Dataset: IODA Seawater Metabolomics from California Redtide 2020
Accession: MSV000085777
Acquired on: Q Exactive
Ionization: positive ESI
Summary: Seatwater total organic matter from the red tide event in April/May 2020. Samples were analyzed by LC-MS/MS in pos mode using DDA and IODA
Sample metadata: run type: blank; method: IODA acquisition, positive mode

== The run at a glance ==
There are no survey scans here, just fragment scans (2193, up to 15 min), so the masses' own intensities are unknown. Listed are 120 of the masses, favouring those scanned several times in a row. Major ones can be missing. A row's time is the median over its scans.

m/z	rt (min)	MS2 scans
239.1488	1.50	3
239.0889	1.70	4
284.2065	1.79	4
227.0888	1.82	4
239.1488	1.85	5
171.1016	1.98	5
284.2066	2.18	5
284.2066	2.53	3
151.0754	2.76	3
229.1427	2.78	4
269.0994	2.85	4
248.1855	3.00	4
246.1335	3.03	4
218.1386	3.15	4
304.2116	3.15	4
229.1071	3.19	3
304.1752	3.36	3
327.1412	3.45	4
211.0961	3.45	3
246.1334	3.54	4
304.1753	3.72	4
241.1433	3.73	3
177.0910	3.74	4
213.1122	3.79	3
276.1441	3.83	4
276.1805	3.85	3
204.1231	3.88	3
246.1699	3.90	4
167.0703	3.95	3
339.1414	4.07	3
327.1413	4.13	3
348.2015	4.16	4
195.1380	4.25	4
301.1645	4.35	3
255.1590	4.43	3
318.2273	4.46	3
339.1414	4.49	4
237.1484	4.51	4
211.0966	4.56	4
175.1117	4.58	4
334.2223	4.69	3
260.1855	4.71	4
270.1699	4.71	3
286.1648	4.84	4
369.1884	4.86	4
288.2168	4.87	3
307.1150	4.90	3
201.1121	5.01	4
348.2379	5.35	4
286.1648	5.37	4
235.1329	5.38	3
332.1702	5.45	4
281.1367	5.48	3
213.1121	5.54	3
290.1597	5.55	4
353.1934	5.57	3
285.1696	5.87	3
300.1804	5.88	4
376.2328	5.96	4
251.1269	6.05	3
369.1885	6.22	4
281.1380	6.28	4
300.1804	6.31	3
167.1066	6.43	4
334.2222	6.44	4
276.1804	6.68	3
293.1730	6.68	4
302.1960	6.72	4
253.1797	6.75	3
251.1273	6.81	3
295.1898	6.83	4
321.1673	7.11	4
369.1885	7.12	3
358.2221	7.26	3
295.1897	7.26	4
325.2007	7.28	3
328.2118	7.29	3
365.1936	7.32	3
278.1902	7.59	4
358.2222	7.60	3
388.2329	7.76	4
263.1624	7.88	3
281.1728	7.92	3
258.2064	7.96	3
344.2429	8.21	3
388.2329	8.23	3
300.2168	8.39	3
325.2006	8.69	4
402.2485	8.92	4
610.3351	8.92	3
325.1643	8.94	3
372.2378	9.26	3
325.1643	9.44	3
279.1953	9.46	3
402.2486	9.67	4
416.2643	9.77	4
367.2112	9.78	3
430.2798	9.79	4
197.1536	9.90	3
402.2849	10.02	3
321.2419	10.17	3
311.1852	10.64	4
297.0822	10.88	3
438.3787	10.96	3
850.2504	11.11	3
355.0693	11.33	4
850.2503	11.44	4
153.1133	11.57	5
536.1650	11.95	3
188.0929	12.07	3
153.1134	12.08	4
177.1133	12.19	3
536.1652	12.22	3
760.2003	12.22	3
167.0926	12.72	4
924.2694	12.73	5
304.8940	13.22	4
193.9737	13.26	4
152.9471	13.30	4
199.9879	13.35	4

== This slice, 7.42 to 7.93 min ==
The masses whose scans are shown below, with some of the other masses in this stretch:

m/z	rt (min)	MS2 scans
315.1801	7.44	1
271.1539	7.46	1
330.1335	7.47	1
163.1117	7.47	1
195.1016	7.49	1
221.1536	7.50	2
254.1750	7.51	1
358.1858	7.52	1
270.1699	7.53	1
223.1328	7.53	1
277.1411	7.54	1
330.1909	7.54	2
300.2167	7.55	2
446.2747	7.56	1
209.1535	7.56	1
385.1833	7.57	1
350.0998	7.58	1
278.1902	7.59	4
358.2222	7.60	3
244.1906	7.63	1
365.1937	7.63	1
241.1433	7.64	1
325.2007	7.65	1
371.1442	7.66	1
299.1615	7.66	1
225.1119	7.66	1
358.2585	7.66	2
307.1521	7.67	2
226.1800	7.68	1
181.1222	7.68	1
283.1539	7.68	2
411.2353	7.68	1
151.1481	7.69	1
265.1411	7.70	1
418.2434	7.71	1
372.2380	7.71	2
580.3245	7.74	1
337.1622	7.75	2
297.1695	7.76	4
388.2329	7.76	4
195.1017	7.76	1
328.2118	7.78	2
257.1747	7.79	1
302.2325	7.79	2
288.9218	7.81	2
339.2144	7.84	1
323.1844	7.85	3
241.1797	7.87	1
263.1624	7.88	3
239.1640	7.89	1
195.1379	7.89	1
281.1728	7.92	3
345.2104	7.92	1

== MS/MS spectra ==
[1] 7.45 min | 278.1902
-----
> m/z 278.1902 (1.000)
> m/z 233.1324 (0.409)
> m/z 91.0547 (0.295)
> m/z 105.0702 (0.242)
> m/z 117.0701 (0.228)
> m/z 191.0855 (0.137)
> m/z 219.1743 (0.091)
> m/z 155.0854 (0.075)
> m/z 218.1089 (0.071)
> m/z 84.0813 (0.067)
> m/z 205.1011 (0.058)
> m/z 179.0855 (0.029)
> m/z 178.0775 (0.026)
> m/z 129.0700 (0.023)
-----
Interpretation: Amitriptyline, C20H23N, [M+H]+, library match (level 2). SMILES CN(C)CCC=C1c2ccccc2CCc2ccccc21.
Assigned peaks:
84.0813 C5H10N+
91.0547 C7H7+ benzyl/tropylium
105.0702 C8H9+
117.0701 C9H9+
129.0700 C10H9+
155.0854 C12H11+
179.0855 C14H11+ loss of C6H13N
191.0855 C15H11+ loss of C5H13N
205.1011 C16H13+ (*C=C1c2ccccc2CCc2ccccc21)
218.1089 C17H14+•
233.1324 C18H17+ loss of C2H7N
278.1902 C20H24N+ (precursor)

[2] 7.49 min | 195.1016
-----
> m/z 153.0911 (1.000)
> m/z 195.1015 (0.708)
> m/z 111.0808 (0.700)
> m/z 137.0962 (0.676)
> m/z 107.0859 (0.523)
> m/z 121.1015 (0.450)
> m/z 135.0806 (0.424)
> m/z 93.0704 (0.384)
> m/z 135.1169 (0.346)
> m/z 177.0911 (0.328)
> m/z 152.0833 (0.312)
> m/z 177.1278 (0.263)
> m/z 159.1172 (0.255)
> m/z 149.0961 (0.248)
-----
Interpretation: Ion formula C11H15O3+; adduct and structure open. Confidence 1.00.
Assigned peaks:
93.0704 C7H9+
107.0859 C8H11+ loss of C3H4O3
111.0808 C7H11O+ loss of C4H4O2
135.0806 C9H11O+ loss of C2H4O2
149.0961 C10H13O+ loss of CH2O2
152.0833 C9H12O2+•
153.0911 C9H13O2+ loss of C2H2O
177.0911 C11H13O2+ loss of H2O
195.1015 C11H15O3+ (precursor)

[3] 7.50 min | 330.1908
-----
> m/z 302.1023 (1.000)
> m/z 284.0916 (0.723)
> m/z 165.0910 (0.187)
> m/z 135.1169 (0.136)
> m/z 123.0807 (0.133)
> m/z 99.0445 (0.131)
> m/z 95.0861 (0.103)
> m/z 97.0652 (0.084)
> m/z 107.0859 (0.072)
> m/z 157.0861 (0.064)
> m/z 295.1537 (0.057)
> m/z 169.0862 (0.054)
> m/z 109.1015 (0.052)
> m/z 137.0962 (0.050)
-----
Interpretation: Likely formula C16H24O6 ([M+NH4]+, ion C16H28NO6+). Much of the strong signal is not assigned to this ion.

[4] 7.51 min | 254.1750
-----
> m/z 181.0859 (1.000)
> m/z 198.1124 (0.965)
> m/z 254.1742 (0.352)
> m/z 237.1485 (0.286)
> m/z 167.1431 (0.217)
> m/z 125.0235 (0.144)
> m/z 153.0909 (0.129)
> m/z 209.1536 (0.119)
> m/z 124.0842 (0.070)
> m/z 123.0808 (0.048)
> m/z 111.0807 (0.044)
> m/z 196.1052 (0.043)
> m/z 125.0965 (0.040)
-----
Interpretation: Ion formula C14H24NO3+; adduct and structure open. Confidence 0.99.
Assigned peaks:
111.0807 C7H11O+
125.0235 C6H5O3+
125.0965 C8H13O+
153.0909 C9H13O2+
167.1431 C11H19O+ loss of C3H5NO2
181.0859 C10H13O3+ loss of C4H11N
198.1124 C10H16NO3+ loss of C4H8
209.1536 C13H21O2+ loss of CH3NO
237.1485 C14H21O3+ loss of NH3
254.1742 C14H24NO3+ (precursor)

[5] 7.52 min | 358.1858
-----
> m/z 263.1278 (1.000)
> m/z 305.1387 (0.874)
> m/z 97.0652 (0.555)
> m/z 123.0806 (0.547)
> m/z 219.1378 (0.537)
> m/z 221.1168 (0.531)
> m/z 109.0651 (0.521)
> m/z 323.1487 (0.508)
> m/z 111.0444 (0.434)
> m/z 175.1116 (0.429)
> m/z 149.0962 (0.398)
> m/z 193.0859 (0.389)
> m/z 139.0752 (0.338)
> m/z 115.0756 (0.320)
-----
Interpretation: Likely formula C17H24O7 ([M+NH4]+, ion C17H28NO7+). Confidence 0.97.
Assigned peaks:
97.0652 C6H9O+
109.0651 C7H9O+
111.0444 C6H7O2+
115.0756 C6H11O2+
139.0752 C8H11O2+
149.0962 C10H13O+
175.1116 C12H15O+
193.0859 C11H13O3+
219.1378 C14H19O2+
221.1168 C13H17O3+
263.1278 C15H19O4+
305.1387 C17H21O5+ loss of 2 H2O + NH3
323.1487 C17H23O6+ loss of H2O + NH3

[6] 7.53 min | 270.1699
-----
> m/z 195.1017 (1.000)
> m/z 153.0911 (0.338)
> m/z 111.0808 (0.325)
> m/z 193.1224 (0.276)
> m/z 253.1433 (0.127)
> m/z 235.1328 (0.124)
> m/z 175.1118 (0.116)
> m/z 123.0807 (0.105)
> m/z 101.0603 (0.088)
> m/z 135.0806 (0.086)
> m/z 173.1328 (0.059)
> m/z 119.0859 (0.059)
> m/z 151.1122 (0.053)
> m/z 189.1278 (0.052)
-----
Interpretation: Ion formula C14H24NO4+; adduct and structure open. Confidence 1.00.
Assigned peaks:
101.0603 C5H9O2+
111.0808 C7H11O+
119.0859 C9H11+
135.0806 C9H11O+
151.1122 C10H15O+
153.0911 C9H13O2+
173.1328 C13H17+
175.1118 C12H15O+
189.1278 C13H17O+
193.1224 C12H17O2+ loss of C2H7NO2
195.1017 C11H15O3+ loss of C3H9NO
235.1328 C14H19O3+ loss of H2O + NH3
253.1433 C14H21O4+ loss of NH3

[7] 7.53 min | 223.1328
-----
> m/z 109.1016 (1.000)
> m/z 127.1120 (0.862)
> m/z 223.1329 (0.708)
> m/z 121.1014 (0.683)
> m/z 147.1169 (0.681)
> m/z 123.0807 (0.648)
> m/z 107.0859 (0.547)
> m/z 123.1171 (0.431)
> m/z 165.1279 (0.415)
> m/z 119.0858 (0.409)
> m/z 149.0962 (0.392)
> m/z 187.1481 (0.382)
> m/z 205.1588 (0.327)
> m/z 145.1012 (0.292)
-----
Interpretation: Ion formula C13H19O3+; adduct and structure open. Confidence 0.98.
Assigned peaks:
107.0859 C8H11+
109.1016 C8H13+
119.0858 C9H11+
123.1171 C9H15+
127.1120 C8H15O+ loss of C5H4O2
145.1012 C11H13+ loss of C2H6O3
147.1169 C11H15+ loss of C2H4O3
149.0962 C10H13O+ loss of C3H6O2
165.1279 C11H17O+ loss of C2H2O2
223.1329 C13H19O3+ (precursor)

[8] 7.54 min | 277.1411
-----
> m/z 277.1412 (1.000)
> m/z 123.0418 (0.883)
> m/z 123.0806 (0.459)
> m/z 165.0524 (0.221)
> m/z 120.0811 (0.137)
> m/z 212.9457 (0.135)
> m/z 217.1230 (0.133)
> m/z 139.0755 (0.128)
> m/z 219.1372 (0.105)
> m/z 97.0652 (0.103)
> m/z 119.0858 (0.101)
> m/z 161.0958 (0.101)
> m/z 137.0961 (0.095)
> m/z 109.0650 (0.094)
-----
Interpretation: Small ions: 120.0811 C8H10N+, 119.0858 C9H11+. Commonly read as 120.0811 (phenylalanine immonium), though other structures fit. No formula scored well. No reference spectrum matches.

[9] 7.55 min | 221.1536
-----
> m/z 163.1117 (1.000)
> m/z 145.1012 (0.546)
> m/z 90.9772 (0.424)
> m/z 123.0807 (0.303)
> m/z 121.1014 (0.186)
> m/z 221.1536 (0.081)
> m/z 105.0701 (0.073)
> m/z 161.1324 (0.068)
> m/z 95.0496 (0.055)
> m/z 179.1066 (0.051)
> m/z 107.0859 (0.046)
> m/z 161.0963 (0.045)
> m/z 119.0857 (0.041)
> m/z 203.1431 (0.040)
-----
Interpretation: Ion formula C14H21O2+; adduct and structure open. Confidence 1.00.
Assigned peaks:
95.0496 C6H7O+
105.0701 C8H9+
107.0859 C8H11+
119.0857 C9H11+
145.1012 C11H13+ loss of C3H8O2
161.0963 C11H13O+ loss of C3H8O
161.1324 C12H17+ loss of C2H4O2
163.1117 C11H15O+ loss of C3H6O
179.1066 C11H15O2+ loss of C3H6
203.1431 C14H19O+ loss of H2O
221.1536 C14H21O2+ (precursor)

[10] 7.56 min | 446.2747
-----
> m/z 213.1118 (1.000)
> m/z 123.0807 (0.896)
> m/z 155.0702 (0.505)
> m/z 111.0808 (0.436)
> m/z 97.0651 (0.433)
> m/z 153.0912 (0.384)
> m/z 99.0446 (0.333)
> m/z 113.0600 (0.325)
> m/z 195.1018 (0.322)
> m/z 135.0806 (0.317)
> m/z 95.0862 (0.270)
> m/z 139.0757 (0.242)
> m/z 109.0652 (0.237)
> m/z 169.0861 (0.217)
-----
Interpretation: Likely formula C22H36O8 ([M+NH4]+, ion C22H40NO8+). Confidence 0.99.
Assigned peaks:
95.0862 C7H11+
97.0651 C6H9O+
99.0446 C5H7O2+
109.0652 C7H9O+
111.0808 C7H11O+
113.0600 C6H9O2+
135.0806 C9H11O+
139.0757 C8H11O2+
153.0912 C9H13O2+
155.0702 C8H11O3+
169.0861 C9H13O3+
195.1018 C11H15O3+
213.1118 C11H17O4+

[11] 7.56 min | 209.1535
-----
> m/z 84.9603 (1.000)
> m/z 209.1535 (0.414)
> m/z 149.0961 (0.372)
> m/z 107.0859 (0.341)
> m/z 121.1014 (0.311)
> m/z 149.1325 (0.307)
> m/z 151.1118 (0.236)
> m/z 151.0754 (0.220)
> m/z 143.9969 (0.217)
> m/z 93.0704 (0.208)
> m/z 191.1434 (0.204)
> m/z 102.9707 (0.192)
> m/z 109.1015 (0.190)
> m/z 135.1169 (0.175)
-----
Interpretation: Ion formula C13H21O2+; adduct and structure open. Confidence 1.00.
Assigned peaks:
93.0704 C7H9+
107.0859 C8H11+
109.1015 C8H13+
135.1169 C10H15+ loss of C3H6O2
149.0961 C10H13O+ loss of C3H8O
149.1325 C11H17+ loss of C2H4O2
151.0754 C9H11O2+ loss of C4H10
151.1118 C10H15O+ loss of C3H6O
191.1434 C13H19O+ loss of H2O
209.1535 C13H21O2+ (precursor)

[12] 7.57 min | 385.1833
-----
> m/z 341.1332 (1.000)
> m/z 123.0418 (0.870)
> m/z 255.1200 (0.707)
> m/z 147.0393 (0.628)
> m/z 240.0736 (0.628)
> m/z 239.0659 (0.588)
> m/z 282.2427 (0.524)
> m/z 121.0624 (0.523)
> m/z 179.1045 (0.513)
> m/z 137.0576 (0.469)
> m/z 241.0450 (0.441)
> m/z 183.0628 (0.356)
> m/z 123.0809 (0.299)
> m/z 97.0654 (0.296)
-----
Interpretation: Small ions: 97.0654 C6H9O+. No formula scored well. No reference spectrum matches.

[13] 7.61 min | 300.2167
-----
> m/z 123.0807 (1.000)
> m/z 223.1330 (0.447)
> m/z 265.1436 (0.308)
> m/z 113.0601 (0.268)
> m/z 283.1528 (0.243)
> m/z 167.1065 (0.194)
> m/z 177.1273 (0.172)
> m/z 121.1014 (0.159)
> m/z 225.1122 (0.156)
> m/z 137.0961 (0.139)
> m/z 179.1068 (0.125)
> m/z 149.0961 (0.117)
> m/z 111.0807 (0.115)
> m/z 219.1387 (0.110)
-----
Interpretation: Likely formula C16H26O4 ([M+NH4]+, ion C16H30NO4+). Confidence 0.94.
Assigned peaks:
111.0807 C7H11O+
113.0601 C6H9O2+
149.0961 C10H13O+
167.1065 C10H15O2+
219.1387 C14H19O2+
223.1330 C13H19O3+

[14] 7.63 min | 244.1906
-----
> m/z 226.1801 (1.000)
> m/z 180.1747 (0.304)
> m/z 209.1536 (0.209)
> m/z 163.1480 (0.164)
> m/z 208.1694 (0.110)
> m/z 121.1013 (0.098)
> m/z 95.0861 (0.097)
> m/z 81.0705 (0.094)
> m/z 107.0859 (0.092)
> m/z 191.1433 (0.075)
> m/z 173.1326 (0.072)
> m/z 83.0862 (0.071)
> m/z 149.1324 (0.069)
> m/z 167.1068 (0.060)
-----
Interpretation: Ion formula C13H26NO3+; adduct and structure open. Confidence 1.00.
Assigned peaks:
81.0705 C6H9+
83.0862 C6H11+
95.0861 C7H11+
107.0859 C8H11+
149.1324 C11H17+
163.1480 C12H19+
167.1068 C10H15O2+
173.1326 C13H17+
180.1747 C12H22N+ loss of CH2O2 + H2O
191.1433 C13H19O+ loss of 2 H2O + NH3
208.1694 C13H22NO+ loss of 2 H2O
209.1536 C13H21O2+ loss of H2O + NH3
226.1801 C13H24NO2+ loss of H2O

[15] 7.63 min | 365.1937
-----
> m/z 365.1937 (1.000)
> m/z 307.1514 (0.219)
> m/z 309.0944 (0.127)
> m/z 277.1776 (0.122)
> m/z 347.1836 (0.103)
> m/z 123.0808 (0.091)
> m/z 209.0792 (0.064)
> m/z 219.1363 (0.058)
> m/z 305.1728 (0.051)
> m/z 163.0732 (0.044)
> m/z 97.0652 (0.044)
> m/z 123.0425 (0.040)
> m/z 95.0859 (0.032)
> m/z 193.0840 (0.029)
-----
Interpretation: Likely formula C18H30O6 ([M+Na]+, ion C18H30NaO6+). Confidence 0.78.
Assigned peaks:
95.0859 C7H11+
97.0652 C6H9O+
123.0425 C5H8NaO2+
163.0732 C8H12NaO2+
193.0840 C9H14NaO3+
209.0792 C9H14NaO4+
219.1363 C12H20NaO2+
277.1776 C15H26NaO3+ loss of C3H4O3
305.1728 C16H26NaO4+ loss of C2H4O2
307.1514 C15H24NaO5+ loss of C3H6O
347.1836 C18H28NaO5+ loss of H2O
365.1937 C18H30NaO6+ (precursor)

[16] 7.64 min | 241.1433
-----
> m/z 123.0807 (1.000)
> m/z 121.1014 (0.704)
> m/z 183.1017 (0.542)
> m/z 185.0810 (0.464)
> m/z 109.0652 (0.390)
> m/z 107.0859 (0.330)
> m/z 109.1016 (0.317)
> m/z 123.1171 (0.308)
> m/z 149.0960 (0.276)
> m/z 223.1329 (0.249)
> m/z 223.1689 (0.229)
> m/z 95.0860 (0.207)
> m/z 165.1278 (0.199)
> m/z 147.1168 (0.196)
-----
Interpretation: Ion formula C13H21O4+; adduct and structure open. Confidence 1.00.
Assigned peaks:
95.0860 C7H11+
107.0859 C8H11+
109.0652 C7H9O+
109.1016 C8H13+
123.1171 C9H15+
147.1168 C11H15+ loss of C2H6O4
149.0960 C10H13O+ loss of C3H8O3
165.1278 C11H17O+ loss of C2H4O3
183.1017 C10H15O3+ loss of C3H6O
185.0810 C9H13O4+ loss of C4H8
223.1329 C13H19O3+ loss of H2O

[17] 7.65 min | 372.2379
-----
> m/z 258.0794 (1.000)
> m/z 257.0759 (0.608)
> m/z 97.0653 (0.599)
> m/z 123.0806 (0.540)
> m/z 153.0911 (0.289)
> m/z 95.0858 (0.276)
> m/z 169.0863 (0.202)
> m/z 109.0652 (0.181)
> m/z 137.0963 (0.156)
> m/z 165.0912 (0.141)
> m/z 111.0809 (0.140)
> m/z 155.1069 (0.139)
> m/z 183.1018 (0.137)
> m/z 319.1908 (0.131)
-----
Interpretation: Likely formula C19H30O6 ([M+NH4]+, ion C19H34NO6+). Confidence 0.98.
Assigned peaks:
95.0858 C7H11+
97.0653 C6H9O+
109.0652 C7H9O+
111.0809 C7H11O+
153.0911 C9H13O2+
155.1069 C9H15O2+
165.0912 C10H13O2+
169.0863 C9H13O3+
183.1018 C10H15O3+
319.1908 C19H27O4+ loss of 2 H2O + NH3

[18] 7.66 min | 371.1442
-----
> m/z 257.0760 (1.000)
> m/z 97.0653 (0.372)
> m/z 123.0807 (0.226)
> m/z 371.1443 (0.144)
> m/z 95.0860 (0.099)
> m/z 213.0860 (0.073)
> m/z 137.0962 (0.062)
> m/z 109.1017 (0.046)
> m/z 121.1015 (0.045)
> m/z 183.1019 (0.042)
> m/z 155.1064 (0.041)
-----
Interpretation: Small ions: 95.0860 C7H11+. Tentative formulas, best first: C16H23N2O8+, score 0.21. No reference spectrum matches.

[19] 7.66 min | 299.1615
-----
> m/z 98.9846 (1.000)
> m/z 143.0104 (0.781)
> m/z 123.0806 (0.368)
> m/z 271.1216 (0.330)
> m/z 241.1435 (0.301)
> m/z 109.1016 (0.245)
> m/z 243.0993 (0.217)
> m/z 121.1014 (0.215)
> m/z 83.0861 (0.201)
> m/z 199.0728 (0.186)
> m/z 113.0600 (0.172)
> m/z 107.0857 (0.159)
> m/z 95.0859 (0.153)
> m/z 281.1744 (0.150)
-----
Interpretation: [M+H]+ of C12H27O6P; a weak lead is Bis(2-butoxyethyl) hydrogen phosphate, CCCCOCCOP(=O)(O)OCCOCCCC or something close to it. Confidence 0.53. Class: Organic phosphoric acids and derivatives.
Structure candidates for C12H27O6P [M+H]+, most likely first:
Bis(2-butoxyethyl) hydrogen phosphate, CCCCOCCOP(=O)(O)OCCOCCCC, p=0.14
something else, p=0.86
Assigned peaks:
83.0861 C6H11+
95.0859 C7H11+
98.9846 H4O4P+
107.0857 C8H11+
109.1016 C8H13+
113.0600 C6H9O2+
143.0104 C2H8O5P+
199.0728 C6H16O5P+
243.0993 C8H20O6P+ loss of C4H8

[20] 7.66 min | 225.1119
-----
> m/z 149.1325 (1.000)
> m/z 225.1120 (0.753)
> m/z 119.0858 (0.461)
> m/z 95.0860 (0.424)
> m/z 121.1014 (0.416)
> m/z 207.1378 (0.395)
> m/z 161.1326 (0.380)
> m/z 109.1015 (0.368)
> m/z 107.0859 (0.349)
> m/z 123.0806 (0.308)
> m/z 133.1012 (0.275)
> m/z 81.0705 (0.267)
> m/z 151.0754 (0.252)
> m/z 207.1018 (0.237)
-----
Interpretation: Ion formula C12H17O4+; adduct and structure open. Confidence 1.00.
Assigned peaks:
81.0705 C6H9+
95.0860 C7H11+
107.0859 C8H11+
109.1015 C8H13+
119.0858 C9H11+
133.1012 C10H13+ loss of C2H4O4
151.0754 C9H11O2+ loss of C3H6O2
207.1018 C12H15O3+ loss of H2O
225.1120 C12H17O4+ (precursor)

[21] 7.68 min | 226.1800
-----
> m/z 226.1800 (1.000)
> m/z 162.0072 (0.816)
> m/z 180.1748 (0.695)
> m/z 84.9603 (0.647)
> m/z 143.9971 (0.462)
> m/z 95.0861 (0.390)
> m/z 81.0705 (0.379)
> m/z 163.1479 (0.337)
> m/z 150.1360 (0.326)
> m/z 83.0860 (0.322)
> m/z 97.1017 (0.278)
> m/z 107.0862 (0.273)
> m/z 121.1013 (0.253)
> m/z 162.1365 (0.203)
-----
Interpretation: Tentative composition C13H24NO2+. Confidence 0.80.
Assigned peaks:
81.0705 C6H9+
83.0860 C6H11+
95.0861 C7H11+
97.1017 C7H13+
107.0862 C8H11+
163.1479 C12H19+ loss of CH5NO2
180.1748 C12H22N+ loss of CH2O2
226.1800 C13H24NO2+ (precursor)

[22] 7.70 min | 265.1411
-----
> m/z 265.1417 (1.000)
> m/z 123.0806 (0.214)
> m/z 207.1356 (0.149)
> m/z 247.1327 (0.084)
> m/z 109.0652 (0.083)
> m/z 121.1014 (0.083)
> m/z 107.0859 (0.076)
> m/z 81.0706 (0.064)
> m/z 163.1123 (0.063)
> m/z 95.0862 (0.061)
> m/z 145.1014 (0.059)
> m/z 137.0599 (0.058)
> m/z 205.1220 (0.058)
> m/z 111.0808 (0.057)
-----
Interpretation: A weak lead: FA 13:2;O2, C13H22O4, [M+Na]+. Another ion of the same compound would help confirm this. Confidence 0.58.
Assigned peaks:
81.0706 C6H9+
95.0862 C7H11+
107.0859 C8H11+
109.0652 C7H9O+
111.0808 C7H11O+
137.0599 C8H9O2+
145.1014 C11H13+
163.1123 C11H15O+
205.1220 C13H17O2+
207.1356 C11H20NaO2+ loss of C2H2O2
247.1327 C13H20NaO3+ loss of H2O
265.1417 C13H22NaO4+ (precursor)

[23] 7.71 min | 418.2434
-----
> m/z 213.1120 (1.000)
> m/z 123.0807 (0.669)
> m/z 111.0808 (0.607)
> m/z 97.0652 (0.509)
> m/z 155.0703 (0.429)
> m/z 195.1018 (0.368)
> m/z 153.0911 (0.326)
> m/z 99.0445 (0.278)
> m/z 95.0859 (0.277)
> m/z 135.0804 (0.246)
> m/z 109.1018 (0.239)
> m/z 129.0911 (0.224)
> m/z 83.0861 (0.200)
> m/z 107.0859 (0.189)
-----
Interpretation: Likely formula C20H32O8 ([M+NH4]+, ion C20H36NO8+). Confidence 0.86.
Assigned peaks:
83.0861 C6H11+
95.0859 C7H11+
97.0652 C6H9O+
99.0445 C5H7O2+
107.0859 C8H11+
109.1018 C8H13+
111.0808 C7H11O+
129.0911 C7H13O2+
135.0804 C9H11O+
153.0911 C9H13O2+
155.0703 C8H11O3+
195.1018 C11H15O3+
213.1120 C11H17O4+

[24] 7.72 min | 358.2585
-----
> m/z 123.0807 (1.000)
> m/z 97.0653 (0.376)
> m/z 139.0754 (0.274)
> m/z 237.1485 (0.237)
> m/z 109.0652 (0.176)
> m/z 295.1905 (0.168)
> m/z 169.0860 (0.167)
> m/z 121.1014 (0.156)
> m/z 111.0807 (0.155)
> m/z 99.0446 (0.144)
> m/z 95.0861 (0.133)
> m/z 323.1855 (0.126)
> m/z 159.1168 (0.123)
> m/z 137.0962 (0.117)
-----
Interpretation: Likely formula C19H32O5 ([M+NH4]+, ion C19H36NO5+). Confidence 0.85.
Assigned peaks:
95.0861 C7H11+
97.0653 C6H9O+
99.0446 C5H7O2+
109.0652 C7H9O+
111.0807 C7H11O+
139.0754 C8H11O2+
159.1168 C12H15+
169.0860 C9H13O3+
295.1905 C17H27O4+

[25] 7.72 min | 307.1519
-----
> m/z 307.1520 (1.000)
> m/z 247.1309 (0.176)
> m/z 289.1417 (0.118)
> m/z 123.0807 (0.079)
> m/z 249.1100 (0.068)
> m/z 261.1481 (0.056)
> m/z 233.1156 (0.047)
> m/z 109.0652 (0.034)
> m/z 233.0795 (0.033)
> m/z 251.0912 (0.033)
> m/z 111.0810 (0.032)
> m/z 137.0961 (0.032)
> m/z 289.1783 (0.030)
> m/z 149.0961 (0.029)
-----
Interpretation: Likely formula C15H24O5 ([M+Na]+, ion C15H24NaO5+). Confidence 0.77.
Assigned peaks:
109.0652 C7H9O+
111.0810 C7H11O+
149.0961 C10H13O+
233.0795 C11H14NaO4+ loss of C4H10O
233.1156 C12H18NaO3+ loss of C3H6O2
247.1309 C13H20NaO3+ loss of C2H4O2
249.1100 C12H18NaO4+ loss of C3H6O
251.0912 C11H16NaO5+ loss of C4H8
261.1481 C14H22NaO3+ loss of CH2O2
289.1417 C15H22NaO4+ loss of H2O
307.1520 C15H24NaO5+ (precursor)

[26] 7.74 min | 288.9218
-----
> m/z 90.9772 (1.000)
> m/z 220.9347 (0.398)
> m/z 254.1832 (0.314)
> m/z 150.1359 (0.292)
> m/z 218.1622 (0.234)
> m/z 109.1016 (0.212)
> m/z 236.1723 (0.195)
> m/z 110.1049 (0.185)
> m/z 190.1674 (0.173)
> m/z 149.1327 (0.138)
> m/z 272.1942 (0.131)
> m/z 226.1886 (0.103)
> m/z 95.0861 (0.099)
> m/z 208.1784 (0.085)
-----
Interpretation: No formula scored well. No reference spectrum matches.

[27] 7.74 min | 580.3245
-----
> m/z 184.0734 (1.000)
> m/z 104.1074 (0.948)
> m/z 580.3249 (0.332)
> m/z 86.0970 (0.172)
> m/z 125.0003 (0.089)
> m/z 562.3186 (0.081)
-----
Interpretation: Small ions: 104.1074 C5H14NO+, 86.0970 C5H12N+. Commonly read as 104.1074 (choline), though other structures fit. Tentative formulas, best first: C27H51NO10P+, score 0.46. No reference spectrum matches.

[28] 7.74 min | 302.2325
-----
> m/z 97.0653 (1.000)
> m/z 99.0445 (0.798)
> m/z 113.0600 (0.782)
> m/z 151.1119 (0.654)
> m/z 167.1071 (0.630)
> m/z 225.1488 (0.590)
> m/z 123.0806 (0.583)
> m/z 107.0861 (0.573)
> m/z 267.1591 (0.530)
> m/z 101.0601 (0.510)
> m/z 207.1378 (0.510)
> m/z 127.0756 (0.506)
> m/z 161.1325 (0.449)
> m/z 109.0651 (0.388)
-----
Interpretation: Likely formula C16H28O4 ([M+NH4]+, ion C16H32NO4+). Confidence 0.73.
Assigned peaks:
97.0653 C6H9O+
99.0445 C5H7O2+
101.0601 C5H9O2+
107.0861 C8H11+
109.0651 C7H9O+
113.0600 C6H9O2+
127.0756 C7H11O2+
151.1119 C10H15O+
161.1325 C12H17+
207.1378 C13H19O2+
225.1488 C13H21O3+

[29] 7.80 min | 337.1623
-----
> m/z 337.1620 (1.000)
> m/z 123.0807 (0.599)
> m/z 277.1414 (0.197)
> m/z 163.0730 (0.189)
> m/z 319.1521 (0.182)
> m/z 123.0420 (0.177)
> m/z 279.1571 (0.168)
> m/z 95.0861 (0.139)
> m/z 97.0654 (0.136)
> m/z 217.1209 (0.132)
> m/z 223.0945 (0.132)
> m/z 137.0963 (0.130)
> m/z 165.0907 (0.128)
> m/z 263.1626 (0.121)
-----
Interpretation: Likely formula C16H26O6 ([M+Na]+, ion C16H26NaO6+). Confidence 0.80.
Assigned peaks:
95.0861 C7H11+
97.0654 C6H9O+
123.0420 C5H8NaO2+
163.0730 C8H12NaO2+
165.0907 C10H13O2+
217.1209 C12H18NaO2+
223.0945 C10H16NaO4+
263.1626 C14H24NaO3+ loss of C2H2O3
277.1414 C14H22NaO4+ loss of C2H4O2
279.1571 C14H24NaO4+ loss of C2H2O2
319.1521 C16H24NaO5+ loss of H2O
337.1620 C16H26NaO6+ (precursor)

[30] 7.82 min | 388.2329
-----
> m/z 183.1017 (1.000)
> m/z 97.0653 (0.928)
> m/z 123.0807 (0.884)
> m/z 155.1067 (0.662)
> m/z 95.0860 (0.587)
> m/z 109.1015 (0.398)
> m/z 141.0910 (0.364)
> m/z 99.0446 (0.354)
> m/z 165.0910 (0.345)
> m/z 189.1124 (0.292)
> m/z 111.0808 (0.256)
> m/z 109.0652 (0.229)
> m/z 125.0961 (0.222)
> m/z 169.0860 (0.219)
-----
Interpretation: Tentative composition C19H34NO7+. Confidence 0.59.
Assigned peaks:
95.0860 C7H11+
97.0653 C6H9O+
99.0446 C5H7O2+
109.0652 C7H9O+
109.1015 C8H13+
111.0808 C7H11O+
125.0961 C8H13O+
141.0910 C8H13O2+
155.1067 C9H15O2+
165.0910 C10H13O2+
169.0860 C9H13O3+
183.1017 C10H15O3+
189.1124 C9H17O4+

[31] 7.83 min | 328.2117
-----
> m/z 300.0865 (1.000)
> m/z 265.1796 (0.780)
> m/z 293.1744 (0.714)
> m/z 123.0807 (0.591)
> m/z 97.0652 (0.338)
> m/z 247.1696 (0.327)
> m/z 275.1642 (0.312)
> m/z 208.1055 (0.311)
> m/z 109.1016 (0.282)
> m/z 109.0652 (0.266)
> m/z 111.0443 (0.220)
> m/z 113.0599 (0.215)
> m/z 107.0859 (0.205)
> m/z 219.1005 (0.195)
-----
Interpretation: Likely formula C17H26O5 ([M+NH4]+, ion C17H30NO5+). Confidence 0.81.
Assigned peaks:
97.0652 C6H9O+
107.0859 C8H11+
109.0652 C7H9O+
109.1016 C8H13+
111.0443 C6H7O2+
113.0599 C6H9O2+
247.1696 C16H23O2+
265.1796 C16H25O3+ loss of CH5NO2
275.1642 C17H23O3+ loss of 2 H2O + NH3
293.1744 C17H25O4+ loss of H2O + NH3

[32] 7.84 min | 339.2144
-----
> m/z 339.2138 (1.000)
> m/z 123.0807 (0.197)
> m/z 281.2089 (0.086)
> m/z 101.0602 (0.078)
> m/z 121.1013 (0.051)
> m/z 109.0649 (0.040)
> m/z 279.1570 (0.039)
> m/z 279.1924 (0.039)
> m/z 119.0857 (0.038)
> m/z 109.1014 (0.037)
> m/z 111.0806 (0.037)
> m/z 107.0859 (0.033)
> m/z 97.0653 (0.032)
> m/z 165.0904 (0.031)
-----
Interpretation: Small ions: 119.0857 C9H11+, 109.1014 C8H13+, 107.0859 C8H11+. No formula scored well. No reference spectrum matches.

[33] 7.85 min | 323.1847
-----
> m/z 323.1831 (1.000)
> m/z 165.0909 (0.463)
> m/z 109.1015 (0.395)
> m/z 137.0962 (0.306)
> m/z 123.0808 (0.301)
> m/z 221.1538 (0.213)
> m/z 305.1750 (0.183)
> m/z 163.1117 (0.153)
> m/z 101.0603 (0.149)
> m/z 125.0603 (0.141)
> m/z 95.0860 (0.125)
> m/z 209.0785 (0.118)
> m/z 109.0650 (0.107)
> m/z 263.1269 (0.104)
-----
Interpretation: Precursor loses H2O to 305.1750. Tentative formulas, best first: C18H27O5+, score 0.81. If right, neutral C18H26O5, [M+H]+. Under C18H27O5+: assigned ions: 305.1750 C18H25O4+, 221.1538 C14H21O2+, 165.0909 C10H13O2+, 163.1117 C11H15O+, 125.0603 C7H9O2+, 109.1015 C8H13+, 109.0650 C7H9O+, 101.0603 C5H9O2+, 95.0860 C7H11+. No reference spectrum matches.

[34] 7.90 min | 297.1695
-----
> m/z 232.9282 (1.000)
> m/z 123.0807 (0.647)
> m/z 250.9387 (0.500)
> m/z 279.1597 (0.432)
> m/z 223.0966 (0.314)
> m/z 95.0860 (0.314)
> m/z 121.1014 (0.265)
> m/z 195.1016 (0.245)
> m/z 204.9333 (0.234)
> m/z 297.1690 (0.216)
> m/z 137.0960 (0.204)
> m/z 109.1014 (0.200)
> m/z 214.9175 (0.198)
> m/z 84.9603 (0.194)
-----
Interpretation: Ion formula C16H25O5+; adduct and structure open. Confidence 0.99.
Assigned peaks:
95.0860 C7H11+
109.1014 C8H13+
195.1016 C11H15O3+
223.0966 C12H15O4+ loss of C4H10O
279.1597 C16H23O4+ loss of H2O
297.1690 C16H25O5+ (precursor)

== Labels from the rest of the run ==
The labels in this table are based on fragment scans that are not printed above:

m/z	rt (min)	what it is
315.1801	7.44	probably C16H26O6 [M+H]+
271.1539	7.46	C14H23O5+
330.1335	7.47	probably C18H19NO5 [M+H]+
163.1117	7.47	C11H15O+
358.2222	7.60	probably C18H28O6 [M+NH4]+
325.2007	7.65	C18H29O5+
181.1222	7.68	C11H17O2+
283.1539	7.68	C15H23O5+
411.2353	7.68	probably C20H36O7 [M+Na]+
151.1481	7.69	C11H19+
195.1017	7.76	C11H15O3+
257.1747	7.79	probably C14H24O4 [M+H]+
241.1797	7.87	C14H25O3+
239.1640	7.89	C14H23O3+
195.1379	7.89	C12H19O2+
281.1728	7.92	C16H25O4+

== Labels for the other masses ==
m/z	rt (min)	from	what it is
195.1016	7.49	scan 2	C11H15O3+
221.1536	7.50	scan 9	C14H21O2+
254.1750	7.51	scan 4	C14H24NO3+
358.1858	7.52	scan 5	probably C17H24O7 [M+NH4]+
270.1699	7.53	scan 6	C14H24NO4+
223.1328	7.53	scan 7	C13H19O3+
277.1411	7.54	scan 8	unassigned
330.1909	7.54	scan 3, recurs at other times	probably C16H24O6 [M+NH4]+ (the spectrum may be mixed) (perhaps background, or a peak's tail)
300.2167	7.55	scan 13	probably C16H26O4 [M+NH4]+
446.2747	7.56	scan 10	probably C22H36O8 [M+NH4]+
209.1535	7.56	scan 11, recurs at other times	C13H21O2+ (perhaps background, or a peak's tail)
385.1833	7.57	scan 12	unassigned
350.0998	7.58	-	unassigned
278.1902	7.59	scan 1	putatively Amitriptyline, C20H23N [M+H]+
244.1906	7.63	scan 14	C13H26NO3+
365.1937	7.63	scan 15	probably C18H30O6 [M+Na]+
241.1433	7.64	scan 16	C13H21O4+
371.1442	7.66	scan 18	unassigned
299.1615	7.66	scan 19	tentatively Bis(2-butoxyethyl) hydrogen phosphate or an isomer, C12H27O6P [M+H]+, usually a lab contaminant
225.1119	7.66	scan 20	C12H17O4+
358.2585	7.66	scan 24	probably C19H32O5 [M+NH4]+
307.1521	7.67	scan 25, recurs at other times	probably C15H24O5 [M+Na]+ (perhaps background, or a peak's tail)
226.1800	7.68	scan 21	tentatively C13H24NO2+
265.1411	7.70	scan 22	tentatively FA 13:2;O2, C13H22O4 [M+Na]+
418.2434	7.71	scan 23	probably C20H32O8 [M+NH4]+
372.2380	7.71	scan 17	probably C19H30O6 [M+NH4]+
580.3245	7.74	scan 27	unassigned
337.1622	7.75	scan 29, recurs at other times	probably C16H26O6 [M+Na]+ (perhaps background, or a peak's tail)
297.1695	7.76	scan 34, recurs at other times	C16H25O5+ (perhaps background, or a peak's tail)
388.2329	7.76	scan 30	tentatively C19H34NO7+
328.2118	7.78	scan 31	probably C17H26O5 [M+NH4]+
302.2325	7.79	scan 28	probably C16H28O4 [M+NH4]+
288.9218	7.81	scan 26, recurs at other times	unassigned (perhaps background, or a peak's tail)
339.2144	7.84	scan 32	unassigned
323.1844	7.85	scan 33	unassigned
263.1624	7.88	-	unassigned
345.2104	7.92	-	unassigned